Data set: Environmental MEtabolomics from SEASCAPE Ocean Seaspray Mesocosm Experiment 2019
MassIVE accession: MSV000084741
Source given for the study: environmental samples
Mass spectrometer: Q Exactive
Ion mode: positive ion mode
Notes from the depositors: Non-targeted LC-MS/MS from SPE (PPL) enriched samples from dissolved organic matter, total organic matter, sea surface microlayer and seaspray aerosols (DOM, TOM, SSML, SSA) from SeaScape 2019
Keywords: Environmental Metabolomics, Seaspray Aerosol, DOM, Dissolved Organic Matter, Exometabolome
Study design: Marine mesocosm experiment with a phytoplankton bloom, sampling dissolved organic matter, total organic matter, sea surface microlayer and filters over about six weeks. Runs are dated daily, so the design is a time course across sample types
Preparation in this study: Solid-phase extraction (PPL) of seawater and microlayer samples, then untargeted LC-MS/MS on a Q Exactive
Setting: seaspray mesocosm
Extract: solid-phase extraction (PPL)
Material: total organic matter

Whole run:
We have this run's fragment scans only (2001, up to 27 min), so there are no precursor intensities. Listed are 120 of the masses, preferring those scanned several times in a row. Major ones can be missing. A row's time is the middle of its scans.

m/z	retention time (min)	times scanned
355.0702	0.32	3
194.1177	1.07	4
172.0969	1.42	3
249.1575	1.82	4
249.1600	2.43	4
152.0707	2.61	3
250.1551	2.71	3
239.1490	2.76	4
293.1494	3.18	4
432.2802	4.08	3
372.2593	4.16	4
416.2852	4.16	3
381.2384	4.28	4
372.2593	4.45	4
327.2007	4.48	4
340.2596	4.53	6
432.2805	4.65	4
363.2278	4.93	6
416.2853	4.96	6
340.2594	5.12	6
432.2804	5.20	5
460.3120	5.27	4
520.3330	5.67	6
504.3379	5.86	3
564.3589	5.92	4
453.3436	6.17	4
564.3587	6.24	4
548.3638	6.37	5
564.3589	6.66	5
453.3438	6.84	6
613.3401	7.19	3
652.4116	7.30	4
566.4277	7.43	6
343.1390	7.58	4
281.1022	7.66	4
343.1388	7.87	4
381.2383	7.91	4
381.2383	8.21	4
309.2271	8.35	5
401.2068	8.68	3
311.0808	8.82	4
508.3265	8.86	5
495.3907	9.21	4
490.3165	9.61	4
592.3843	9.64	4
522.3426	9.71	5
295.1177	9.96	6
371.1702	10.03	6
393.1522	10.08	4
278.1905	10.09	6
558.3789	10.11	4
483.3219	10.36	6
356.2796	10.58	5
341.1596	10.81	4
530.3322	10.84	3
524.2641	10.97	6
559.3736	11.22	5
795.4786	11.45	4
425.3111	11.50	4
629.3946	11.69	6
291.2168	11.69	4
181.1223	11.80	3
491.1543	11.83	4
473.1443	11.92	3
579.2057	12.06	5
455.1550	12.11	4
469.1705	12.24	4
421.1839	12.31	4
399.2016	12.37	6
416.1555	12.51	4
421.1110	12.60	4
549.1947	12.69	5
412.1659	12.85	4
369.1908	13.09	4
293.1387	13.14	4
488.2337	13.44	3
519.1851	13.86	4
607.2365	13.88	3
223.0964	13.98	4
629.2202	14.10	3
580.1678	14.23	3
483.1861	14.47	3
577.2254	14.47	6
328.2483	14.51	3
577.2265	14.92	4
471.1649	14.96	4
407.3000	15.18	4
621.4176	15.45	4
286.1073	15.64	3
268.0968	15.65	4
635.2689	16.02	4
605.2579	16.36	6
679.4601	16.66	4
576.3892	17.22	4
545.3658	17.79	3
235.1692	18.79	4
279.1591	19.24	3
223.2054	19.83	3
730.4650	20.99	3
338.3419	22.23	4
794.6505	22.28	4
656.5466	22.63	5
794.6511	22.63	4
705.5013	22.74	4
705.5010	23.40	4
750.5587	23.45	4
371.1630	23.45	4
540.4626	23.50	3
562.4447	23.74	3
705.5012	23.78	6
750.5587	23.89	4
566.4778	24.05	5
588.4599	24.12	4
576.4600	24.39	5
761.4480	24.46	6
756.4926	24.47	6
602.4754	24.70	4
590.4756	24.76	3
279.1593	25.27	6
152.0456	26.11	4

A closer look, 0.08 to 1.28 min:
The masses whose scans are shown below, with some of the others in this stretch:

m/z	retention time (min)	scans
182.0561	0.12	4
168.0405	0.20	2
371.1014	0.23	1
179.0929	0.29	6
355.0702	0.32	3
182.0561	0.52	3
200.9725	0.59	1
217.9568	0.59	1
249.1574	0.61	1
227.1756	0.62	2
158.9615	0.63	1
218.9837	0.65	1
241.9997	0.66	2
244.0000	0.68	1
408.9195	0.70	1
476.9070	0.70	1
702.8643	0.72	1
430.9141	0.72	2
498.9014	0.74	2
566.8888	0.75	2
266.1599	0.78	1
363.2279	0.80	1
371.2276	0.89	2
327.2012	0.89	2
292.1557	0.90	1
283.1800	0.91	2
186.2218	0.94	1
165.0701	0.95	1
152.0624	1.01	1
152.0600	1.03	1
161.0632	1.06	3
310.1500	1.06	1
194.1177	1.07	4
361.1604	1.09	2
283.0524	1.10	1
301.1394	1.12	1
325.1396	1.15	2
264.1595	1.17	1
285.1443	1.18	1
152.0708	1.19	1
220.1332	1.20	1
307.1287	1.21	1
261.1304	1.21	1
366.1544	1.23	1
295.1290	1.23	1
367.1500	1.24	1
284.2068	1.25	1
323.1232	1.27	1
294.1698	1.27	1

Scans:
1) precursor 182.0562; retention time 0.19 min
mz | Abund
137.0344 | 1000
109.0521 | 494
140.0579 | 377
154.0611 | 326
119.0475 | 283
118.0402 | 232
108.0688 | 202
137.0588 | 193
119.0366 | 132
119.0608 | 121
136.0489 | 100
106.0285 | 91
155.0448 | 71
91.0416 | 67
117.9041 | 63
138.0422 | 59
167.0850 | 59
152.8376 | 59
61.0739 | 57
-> Likely formula C7H7N3O3 ([M+H]+, ion C7H8N3O3+). Estimated probability 0.97. Likely class: Benzene and substituted derivatives.
Possible structures for C7H7N3O3 [M+H]+ (probability):
N-(4-nitroanilino)formamide, O=CNNc1ccc([N+](=O)[O-])cc1: 0.05
N-(2-nitroanilino)formamide, O=CNNc1ccccc1[N+](=O)[O-]: 0.05
none of these: 0.90
Assigned peaks:
106.0285 C6H4NO+ (loss of CH4N2O2)
108.0688 C6H8N2+•
109.0521 C6H7NO+•
118.0402 C6H4N3+ (loss of CH2O2 + H2O)
119.0475 C6H5N3+•
137.0344 C6H5N2O2+ (loss of CH3NO)
137.0588 C6H7N3O+•
140.0579 C6H8N2O2+•
154.0611 C6H8N3O2+ (loss of CO)
155.0448 C6H7N2O3+ (loss of HCN)

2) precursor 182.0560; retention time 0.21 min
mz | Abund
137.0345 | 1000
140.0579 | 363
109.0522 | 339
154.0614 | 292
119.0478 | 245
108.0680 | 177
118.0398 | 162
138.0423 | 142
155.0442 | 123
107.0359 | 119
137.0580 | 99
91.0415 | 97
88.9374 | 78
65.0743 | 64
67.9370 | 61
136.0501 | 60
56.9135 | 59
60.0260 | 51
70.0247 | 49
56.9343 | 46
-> Likely formula C7H7N3O3 ([M+H]+, ion C7H8N3O3+). Estimated probability 0.96. Likely class: Benzene and substituted derivatives.
Possible structures for C7H7N3O3 [M+H]+ (probability):
N-(4-nitroanilino)formamide, O=CNNc1ccc([N+](=O)[O-])cc1: 0.05
N-(2-nitroanilino)formamide, O=CNNc1ccccc1[N+](=O)[O-]: 0.05
none of these: 0.90
Assigned peaks:
107.0359 C6H5NO+•
108.0680 C6H8N2+•
109.0522 C6H7NO+•
118.0398 C6H4N3+ (loss of CH2O2 + H2O)
119.0478 C6H5N3+•
136.0501 C6H6N3O+ (loss of CH2O2)
137.0345 C6H5N2O2+ (loss of CH3NO)
138.0423 C6H6N2O2+•
140.0579 C6H8N2O2+•
154.0614 C6H8N3O2+ (loss of CO)
155.0442 C6H7N2O3+ (loss of HCN)

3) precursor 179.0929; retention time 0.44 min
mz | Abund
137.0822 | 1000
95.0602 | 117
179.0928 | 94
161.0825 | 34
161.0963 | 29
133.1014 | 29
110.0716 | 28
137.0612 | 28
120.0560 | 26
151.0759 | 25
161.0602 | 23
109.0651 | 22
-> Composition C8H11N4O+; not identified further. Estimated probability 1.00.
Assigned peaks:
95.0602 C5H7N2+ (loss of C3H4N2O)
137.0822 C6H9N4+ (loss of C2H2O)
179.0928 precursor

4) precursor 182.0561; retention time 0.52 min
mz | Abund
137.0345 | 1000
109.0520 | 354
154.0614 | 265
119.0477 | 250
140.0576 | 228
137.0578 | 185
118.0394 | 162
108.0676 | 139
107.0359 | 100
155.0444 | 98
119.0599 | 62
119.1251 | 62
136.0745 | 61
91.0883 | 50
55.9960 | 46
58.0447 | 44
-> Likely formula C7H7N3O3 ([M+H]+, ion C7H8N3O3+). Estimated probability 0.96. Likely class: Benzene and substituted derivatives.
Possible structures for C7H7N3O3 [M+H]+ (probability):
N-(4-nitroanilino)formamide, O=CNNc1ccc([N+](=O)[O-])cc1: 0.05
N-(2-nitroanilino)formamide, O=CNNc1ccccc1[N+](=O)[O-]: 0.05
none of these: 0.90
Assigned peaks:
107.0359 C6H5NO+•
108.0676 C6H8N2+•
109.0520 C6H7NO+•
118.0394 C6H4N3+ (loss of CH2O2 + H2O)
119.0477 C6H5N3+•
137.0345 C6H5N2O2+ (loss of CH3NO)
137.0578 C6H7N3O+•
140.0576 C6H8N2O2+•
154.0614 C6H8N3O2+ (loss of CO)
155.0444 C6H7N2O3+ (loss of HCN)

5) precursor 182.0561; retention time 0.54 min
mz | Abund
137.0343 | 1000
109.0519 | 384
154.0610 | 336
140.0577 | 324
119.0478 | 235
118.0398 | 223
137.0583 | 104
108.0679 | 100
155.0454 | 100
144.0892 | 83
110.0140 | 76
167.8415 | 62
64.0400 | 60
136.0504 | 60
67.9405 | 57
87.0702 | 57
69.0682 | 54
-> Likely formula C7H7N3O3 ([M+H]+, ion C7H8N3O3+). Estimated probability 0.95. Likely class: Benzene and substituted derivatives.
Possible structures for C7H7N3O3 [M+H]+ (probability):
N-(4-nitroanilino)formamide, O=CNNc1ccc([N+](=O)[O-])cc1: 0.05
N-(2-nitroanilino)formamide, O=CNNc1ccccc1[N+](=O)[O-]: 0.05
none of these: 0.90
Assigned peaks:
109.0519 C6H7NO+•
118.0398 C6H4N3+ (loss of CH2O2 + H2O)
119.0478 C6H5N3+•
136.0504 C6H6N3O+ (loss of CH2O2)
137.0343 C6H5N2O2+ (loss of CH3NO)
137.0583 C6H7N3O+•
140.0577 C6H8N2O2+•
154.0610 C6H8N3O2+ (loss of CO)
155.0454 C6H7N2O3+ (loss of HCN)

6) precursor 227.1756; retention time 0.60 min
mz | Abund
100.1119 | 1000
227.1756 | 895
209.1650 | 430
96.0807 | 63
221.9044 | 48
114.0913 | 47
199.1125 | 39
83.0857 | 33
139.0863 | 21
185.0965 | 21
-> Composition C12H23N2O2+; not identified further. Estimated probability 1.00.
Assigned peaks:
96.0807 C6H10N+ (loss of C6H13NO2)
100.1119 C6H14N+ (loss of C6H9NO2)
114.0913 C6H12NO+ (loss of C6H11NO)
209.1650 C12H21N2O+ (loss of H2O)
227.1756 precursor

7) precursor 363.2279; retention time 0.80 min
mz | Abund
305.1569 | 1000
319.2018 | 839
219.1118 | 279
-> Best ion formula, uncertain: C20H31N2O4+. A better scan would help confirm this. Estimated probability 0.77.
Assigned peaks:
219.1118 C12H15N2O2+ (loss of C8H16O2)
319.2018 C18H27N2O3+ (loss of C2H4O)

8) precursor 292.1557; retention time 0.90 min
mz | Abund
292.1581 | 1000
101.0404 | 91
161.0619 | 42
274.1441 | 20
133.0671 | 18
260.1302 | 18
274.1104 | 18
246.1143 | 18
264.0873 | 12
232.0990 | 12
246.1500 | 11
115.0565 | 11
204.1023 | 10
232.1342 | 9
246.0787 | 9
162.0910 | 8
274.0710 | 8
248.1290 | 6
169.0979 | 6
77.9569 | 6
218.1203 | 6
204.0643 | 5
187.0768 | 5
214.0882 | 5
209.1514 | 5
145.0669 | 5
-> Neutral losses: H2O to 274.1441, CH4O to 260.1302, CH2O2 to 246.1500, C2H6O to 246.1143. Low-mass fragments fit 162.0910 C10H12NO+.

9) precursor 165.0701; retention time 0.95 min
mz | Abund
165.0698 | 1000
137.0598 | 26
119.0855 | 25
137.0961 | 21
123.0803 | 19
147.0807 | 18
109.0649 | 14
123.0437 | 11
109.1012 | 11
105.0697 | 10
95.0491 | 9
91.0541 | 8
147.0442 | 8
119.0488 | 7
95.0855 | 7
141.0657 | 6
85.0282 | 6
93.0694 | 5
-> Not annotated.

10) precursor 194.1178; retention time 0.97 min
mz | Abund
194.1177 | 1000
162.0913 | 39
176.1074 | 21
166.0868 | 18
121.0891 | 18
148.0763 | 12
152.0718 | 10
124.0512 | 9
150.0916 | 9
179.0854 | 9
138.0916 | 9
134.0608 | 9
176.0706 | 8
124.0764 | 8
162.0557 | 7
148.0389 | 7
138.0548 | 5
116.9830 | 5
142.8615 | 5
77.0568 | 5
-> Composition C11H16NO2+; not identified further. Estimated probability 0.99.
Assigned peaks:
121.0891 C8H11N+•
124.0512 C7H8O2+•
124.0764 C7H10NO+ (loss of C4H6O)
134.0608 C8H8NO+ (loss of C3H8O)
138.0548 C7H8NO2+ (loss of C4H8)
138.0916 C8H12NO+ (loss of C3H4O)
148.0763 C9H10NO+ (loss of C2H6O)
150.0916 C9H12NO+ (loss of C2H4O)
162.0913 C10H12NO+ (loss of CH4O)
166.0868 C9H12NO2+ (loss of C2H4)
176.1074 C11H14NO+ (loss of H2O)
194.1177 precursor

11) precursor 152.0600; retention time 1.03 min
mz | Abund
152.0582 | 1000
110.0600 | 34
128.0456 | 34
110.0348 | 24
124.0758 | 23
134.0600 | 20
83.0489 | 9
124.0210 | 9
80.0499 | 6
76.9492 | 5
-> Low-mass fragments fit 80.0499 C5H6N+.

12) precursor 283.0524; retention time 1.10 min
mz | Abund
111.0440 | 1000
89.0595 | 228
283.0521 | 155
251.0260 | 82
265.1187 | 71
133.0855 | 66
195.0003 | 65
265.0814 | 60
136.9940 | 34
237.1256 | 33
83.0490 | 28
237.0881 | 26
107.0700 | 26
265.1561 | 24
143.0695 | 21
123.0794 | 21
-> Low-mass fragments fit 89.0595 C4H9O2+. Often a marker: 89.0595 (polyethylene glycol unit); isomers are possible. Formula candidates: C7H15N4O4S2+, score 0.12.

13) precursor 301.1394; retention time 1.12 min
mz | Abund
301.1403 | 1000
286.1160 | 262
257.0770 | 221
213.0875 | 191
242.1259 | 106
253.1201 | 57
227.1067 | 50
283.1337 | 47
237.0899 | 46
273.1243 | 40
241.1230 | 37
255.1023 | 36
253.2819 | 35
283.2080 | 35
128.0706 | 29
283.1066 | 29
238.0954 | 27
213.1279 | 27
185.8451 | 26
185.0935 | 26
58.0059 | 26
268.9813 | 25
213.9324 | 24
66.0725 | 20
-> Low-mass fragments fit 128.0706 C6H10NO2+. Formula candidates: C13H21N2O6+, score 0.28.

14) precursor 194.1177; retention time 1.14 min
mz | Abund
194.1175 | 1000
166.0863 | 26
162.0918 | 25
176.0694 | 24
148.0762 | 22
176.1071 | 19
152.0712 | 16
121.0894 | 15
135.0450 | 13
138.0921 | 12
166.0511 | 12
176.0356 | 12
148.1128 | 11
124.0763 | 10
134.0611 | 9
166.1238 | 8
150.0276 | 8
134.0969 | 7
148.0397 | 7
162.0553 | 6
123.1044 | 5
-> Composition C11H16NO2+; not identified further. Estimated probability 1.00.
Assigned peaks:
121.0894 C8H11N+•
124.0763 C7H10NO+ (loss of C4H6O)
134.0969 C9H12N+ (loss of C2H4O2)
135.0450 C8H7O2+ (loss of C3H9N)
138.0921 C8H12NO+ (loss of C3H4O)
148.0762 C9H10NO+ (loss of C2H6O)
148.1128 C10H14N+ (loss of CH2O2)
152.0712 C8H10NO2+ (loss of C3H6)
162.0918 C10H12NO+ (loss of CH4O)
166.0863 C9H12NO2+ (loss of C2H4)
176.1071 C11H14NO+ (loss of H2O)
194.1175 precursor

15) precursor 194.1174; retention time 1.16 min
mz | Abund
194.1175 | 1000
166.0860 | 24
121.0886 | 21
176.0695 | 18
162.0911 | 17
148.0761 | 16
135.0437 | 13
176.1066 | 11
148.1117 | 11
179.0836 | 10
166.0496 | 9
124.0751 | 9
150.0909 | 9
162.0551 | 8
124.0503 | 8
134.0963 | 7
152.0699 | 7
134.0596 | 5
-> Composition C11H16NO2+; not identified further. Estimated probability 0.99.
Assigned peaks:
121.0886 C8H11N+•
124.0751 C7H10NO+ (loss of C4H6O)
134.0596 C8H8NO+ (loss of C3H8O)
134.0963 C9H12N+ (loss of C2H4O2)
135.0437 C8H7O2+ (loss of C3H9N)
148.0761 C9H10NO+ (loss of C2H6O)
148.1117 C10H14N+ (loss of CH2O2)
150.0909 C9H12NO+ (loss of C2H4O)
152.0699 C8H10NO2+ (loss of C3H6)
162.0911 C10H12NO+ (loss of CH4O)
166.0860 C9H12NO2+ (loss of C2H4)
176.1066 C11H14NO+ (loss of H2O)
194.1175 precursor

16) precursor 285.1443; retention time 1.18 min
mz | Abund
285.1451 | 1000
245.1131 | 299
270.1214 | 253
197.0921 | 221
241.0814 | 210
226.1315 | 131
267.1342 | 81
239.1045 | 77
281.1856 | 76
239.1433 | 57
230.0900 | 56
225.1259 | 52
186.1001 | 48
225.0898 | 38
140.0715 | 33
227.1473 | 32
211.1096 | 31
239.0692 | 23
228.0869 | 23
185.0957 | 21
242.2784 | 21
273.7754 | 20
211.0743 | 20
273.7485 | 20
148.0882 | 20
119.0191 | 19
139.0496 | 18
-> Likely formula C13H20N2O5 ([M+H]+, ion C13H21N2O5+). Estimated probability 0.87. Likely class: Carboxylic acids and derivatives.
Possible structures for C13H20N2O5 [M+H]+ (probability):
Palythene, CC=CNC1=C(OC)C(=NCC(=O)O)CC(O)(CO)C1: 0.48
none of these: 0.52
Assigned peaks:
139.0496 C6H7N2O2+ (loss of C7H14O3)
140.0715 C7H10NO2+ (loss of C6H11NO3)
197.0921 C9H13N2O3+ (loss of C4H8O2)
226.1315 C11H18N2O3+•
228.0869 C10H14NO5+ (loss of C3H7N)
230.0900 C9H14N2O5+•
241.0814 C10H13N2O5+ (loss of C3H8)
245.1131 C10H17N2O5+ (loss of C3H4)
267.1342 C13H19N2O4+ (loss of H2O)
270.1214 C12H18N2O5+•
285.1451 precursor

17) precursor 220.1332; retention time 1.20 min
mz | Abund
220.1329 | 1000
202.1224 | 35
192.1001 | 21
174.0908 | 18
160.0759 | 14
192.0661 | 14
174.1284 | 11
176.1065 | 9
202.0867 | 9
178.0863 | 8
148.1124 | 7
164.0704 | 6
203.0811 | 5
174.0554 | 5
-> Likely formula C13H17NO2 ([M+H]+, ion C13H18NO2+). Estimated probability 0.71.
Assigned peaks:
148.1124 C10H14N+ (loss of C3H4O2)
160.0759 C10H10NO+ (loss of C3H8O)
164.0704 C9H10NO2+ (loss of C4H8)
174.0908 C11H12NO+ (loss of C2H6O)
174.1284 C12H16N+ (loss of CH2O2)
176.1065 C11H14NO+ (loss of C2H4O)
178.0863 C10H12NO2+ (loss of C3H6)
202.1224 C13H16NO+ (loss of H2O)
220.1329 precursor

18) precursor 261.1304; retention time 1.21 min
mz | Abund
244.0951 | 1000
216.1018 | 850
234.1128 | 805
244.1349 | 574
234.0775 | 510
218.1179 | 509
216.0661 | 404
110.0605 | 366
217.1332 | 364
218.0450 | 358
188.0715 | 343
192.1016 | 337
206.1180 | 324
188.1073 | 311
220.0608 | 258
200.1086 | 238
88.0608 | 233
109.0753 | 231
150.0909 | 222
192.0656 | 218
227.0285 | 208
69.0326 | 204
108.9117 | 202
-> Composition C10H22NaO6+; not identified further. This ion alone may not settle the call. Much of the strong signal is not assigned to this ion.

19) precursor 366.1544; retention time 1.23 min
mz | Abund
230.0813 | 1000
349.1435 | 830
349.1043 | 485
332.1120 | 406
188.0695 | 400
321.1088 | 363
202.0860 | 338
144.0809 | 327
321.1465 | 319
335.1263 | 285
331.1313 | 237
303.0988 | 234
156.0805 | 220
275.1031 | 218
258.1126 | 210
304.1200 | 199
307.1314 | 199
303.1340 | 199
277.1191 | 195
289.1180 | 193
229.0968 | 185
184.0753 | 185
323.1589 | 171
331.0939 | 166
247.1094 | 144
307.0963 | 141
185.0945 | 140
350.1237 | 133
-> Best ion formula, uncertain: C18H24NO7+. Much of the strong signal is not assigned to this ion.

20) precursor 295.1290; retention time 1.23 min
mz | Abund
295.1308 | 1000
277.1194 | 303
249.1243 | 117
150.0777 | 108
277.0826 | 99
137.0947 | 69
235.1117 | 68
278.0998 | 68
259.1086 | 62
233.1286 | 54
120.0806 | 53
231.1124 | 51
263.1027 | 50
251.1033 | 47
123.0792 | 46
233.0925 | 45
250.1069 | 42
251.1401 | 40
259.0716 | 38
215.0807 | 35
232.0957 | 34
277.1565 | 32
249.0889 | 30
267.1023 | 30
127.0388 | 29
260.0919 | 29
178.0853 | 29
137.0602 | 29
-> Neutral losses: H2O to 277.1194, 2 H2O to 259.1086, CH2O2 to 249.1243, CH2O2 + H2O to 231.1124. Low-mass fragments fit 150.0777 C6H8N5+, 127.0388 C6H7O3+, 120.0806 C8H10N+. Often a marker: 120.0806 (phenylalanine immonium); isomers are possible.

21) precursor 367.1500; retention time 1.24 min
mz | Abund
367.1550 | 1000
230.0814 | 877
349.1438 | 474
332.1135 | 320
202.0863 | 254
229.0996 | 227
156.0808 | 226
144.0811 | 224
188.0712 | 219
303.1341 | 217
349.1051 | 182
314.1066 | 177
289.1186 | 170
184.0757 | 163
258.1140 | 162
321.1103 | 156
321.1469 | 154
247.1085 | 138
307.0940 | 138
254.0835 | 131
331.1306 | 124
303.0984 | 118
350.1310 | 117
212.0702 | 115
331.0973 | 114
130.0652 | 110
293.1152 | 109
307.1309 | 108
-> Neutral losses: H2O + NH3 to 332.1135, CH2O2 + H2O to 303.1341. Low-mass fragments fit 156.0808 C11H10N+, 144.0811 C10H10N+, 130.0652 C9H8N+.

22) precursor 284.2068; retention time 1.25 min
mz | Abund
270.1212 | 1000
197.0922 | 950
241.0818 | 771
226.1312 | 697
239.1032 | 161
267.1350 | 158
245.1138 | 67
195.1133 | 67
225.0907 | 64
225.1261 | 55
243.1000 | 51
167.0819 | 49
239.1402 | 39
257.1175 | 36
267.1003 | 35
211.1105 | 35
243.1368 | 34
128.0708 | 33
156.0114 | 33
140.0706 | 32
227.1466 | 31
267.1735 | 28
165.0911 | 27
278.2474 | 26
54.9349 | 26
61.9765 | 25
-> Best ion formula, uncertain: C12H30NO6+. A better scan would help confirm this. Much of the strong signal is not assigned to this ion.

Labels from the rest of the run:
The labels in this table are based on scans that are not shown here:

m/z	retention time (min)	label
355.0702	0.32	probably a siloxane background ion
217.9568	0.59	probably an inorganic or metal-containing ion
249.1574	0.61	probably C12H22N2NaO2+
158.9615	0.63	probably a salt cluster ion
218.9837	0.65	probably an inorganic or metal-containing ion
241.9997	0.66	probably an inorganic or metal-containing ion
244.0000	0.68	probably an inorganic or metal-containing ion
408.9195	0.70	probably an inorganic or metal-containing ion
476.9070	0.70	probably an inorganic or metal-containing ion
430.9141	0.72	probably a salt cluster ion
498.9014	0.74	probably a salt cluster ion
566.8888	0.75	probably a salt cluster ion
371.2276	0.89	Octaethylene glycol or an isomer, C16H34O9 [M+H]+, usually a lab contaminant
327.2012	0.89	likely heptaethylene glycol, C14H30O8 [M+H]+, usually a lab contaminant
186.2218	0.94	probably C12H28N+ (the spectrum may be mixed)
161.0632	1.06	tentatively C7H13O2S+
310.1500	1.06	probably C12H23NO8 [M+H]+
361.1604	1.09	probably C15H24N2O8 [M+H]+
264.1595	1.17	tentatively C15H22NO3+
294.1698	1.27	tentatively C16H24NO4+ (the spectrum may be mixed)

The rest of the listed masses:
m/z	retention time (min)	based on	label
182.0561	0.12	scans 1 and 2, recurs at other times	probably C7H7N3O3 [M+H]+ (perhaps background, or a peak's tail)
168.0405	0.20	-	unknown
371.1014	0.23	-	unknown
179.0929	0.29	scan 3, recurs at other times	C8H11N4O+ (perhaps background, or a peak's tail)
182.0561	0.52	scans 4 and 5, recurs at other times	probably C7H7N3O3 [M+H]+ (perhaps background, or a peak's tail)
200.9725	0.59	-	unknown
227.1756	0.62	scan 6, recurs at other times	C12H23N2O2+ (perhaps background, or a peak's tail)
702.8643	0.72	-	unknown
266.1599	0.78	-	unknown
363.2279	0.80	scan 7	tentatively C20H31N2O4+
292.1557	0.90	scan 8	unknown
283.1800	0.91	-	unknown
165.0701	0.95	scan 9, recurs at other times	unknown (perhaps background, or a peak's tail)
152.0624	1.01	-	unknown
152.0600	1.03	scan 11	unknown
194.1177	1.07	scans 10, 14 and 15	C11H16NO2+
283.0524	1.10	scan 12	unknown
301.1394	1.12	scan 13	unknown
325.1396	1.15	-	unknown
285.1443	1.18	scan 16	probably C13H20N2O5 [M+H]+
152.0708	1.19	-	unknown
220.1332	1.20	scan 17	probably C13H17NO2 [M+H]+
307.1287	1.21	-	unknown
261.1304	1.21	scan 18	probably C10H22NaO6+ (the spectrum may be mixed)
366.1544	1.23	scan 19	tentatively C18H24NO7+ (the spectrum may be mixed)
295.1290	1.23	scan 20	unknown
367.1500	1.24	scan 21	unknown
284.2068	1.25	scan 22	tentatively C12H30NO6+ (the spectrum may be mixed)
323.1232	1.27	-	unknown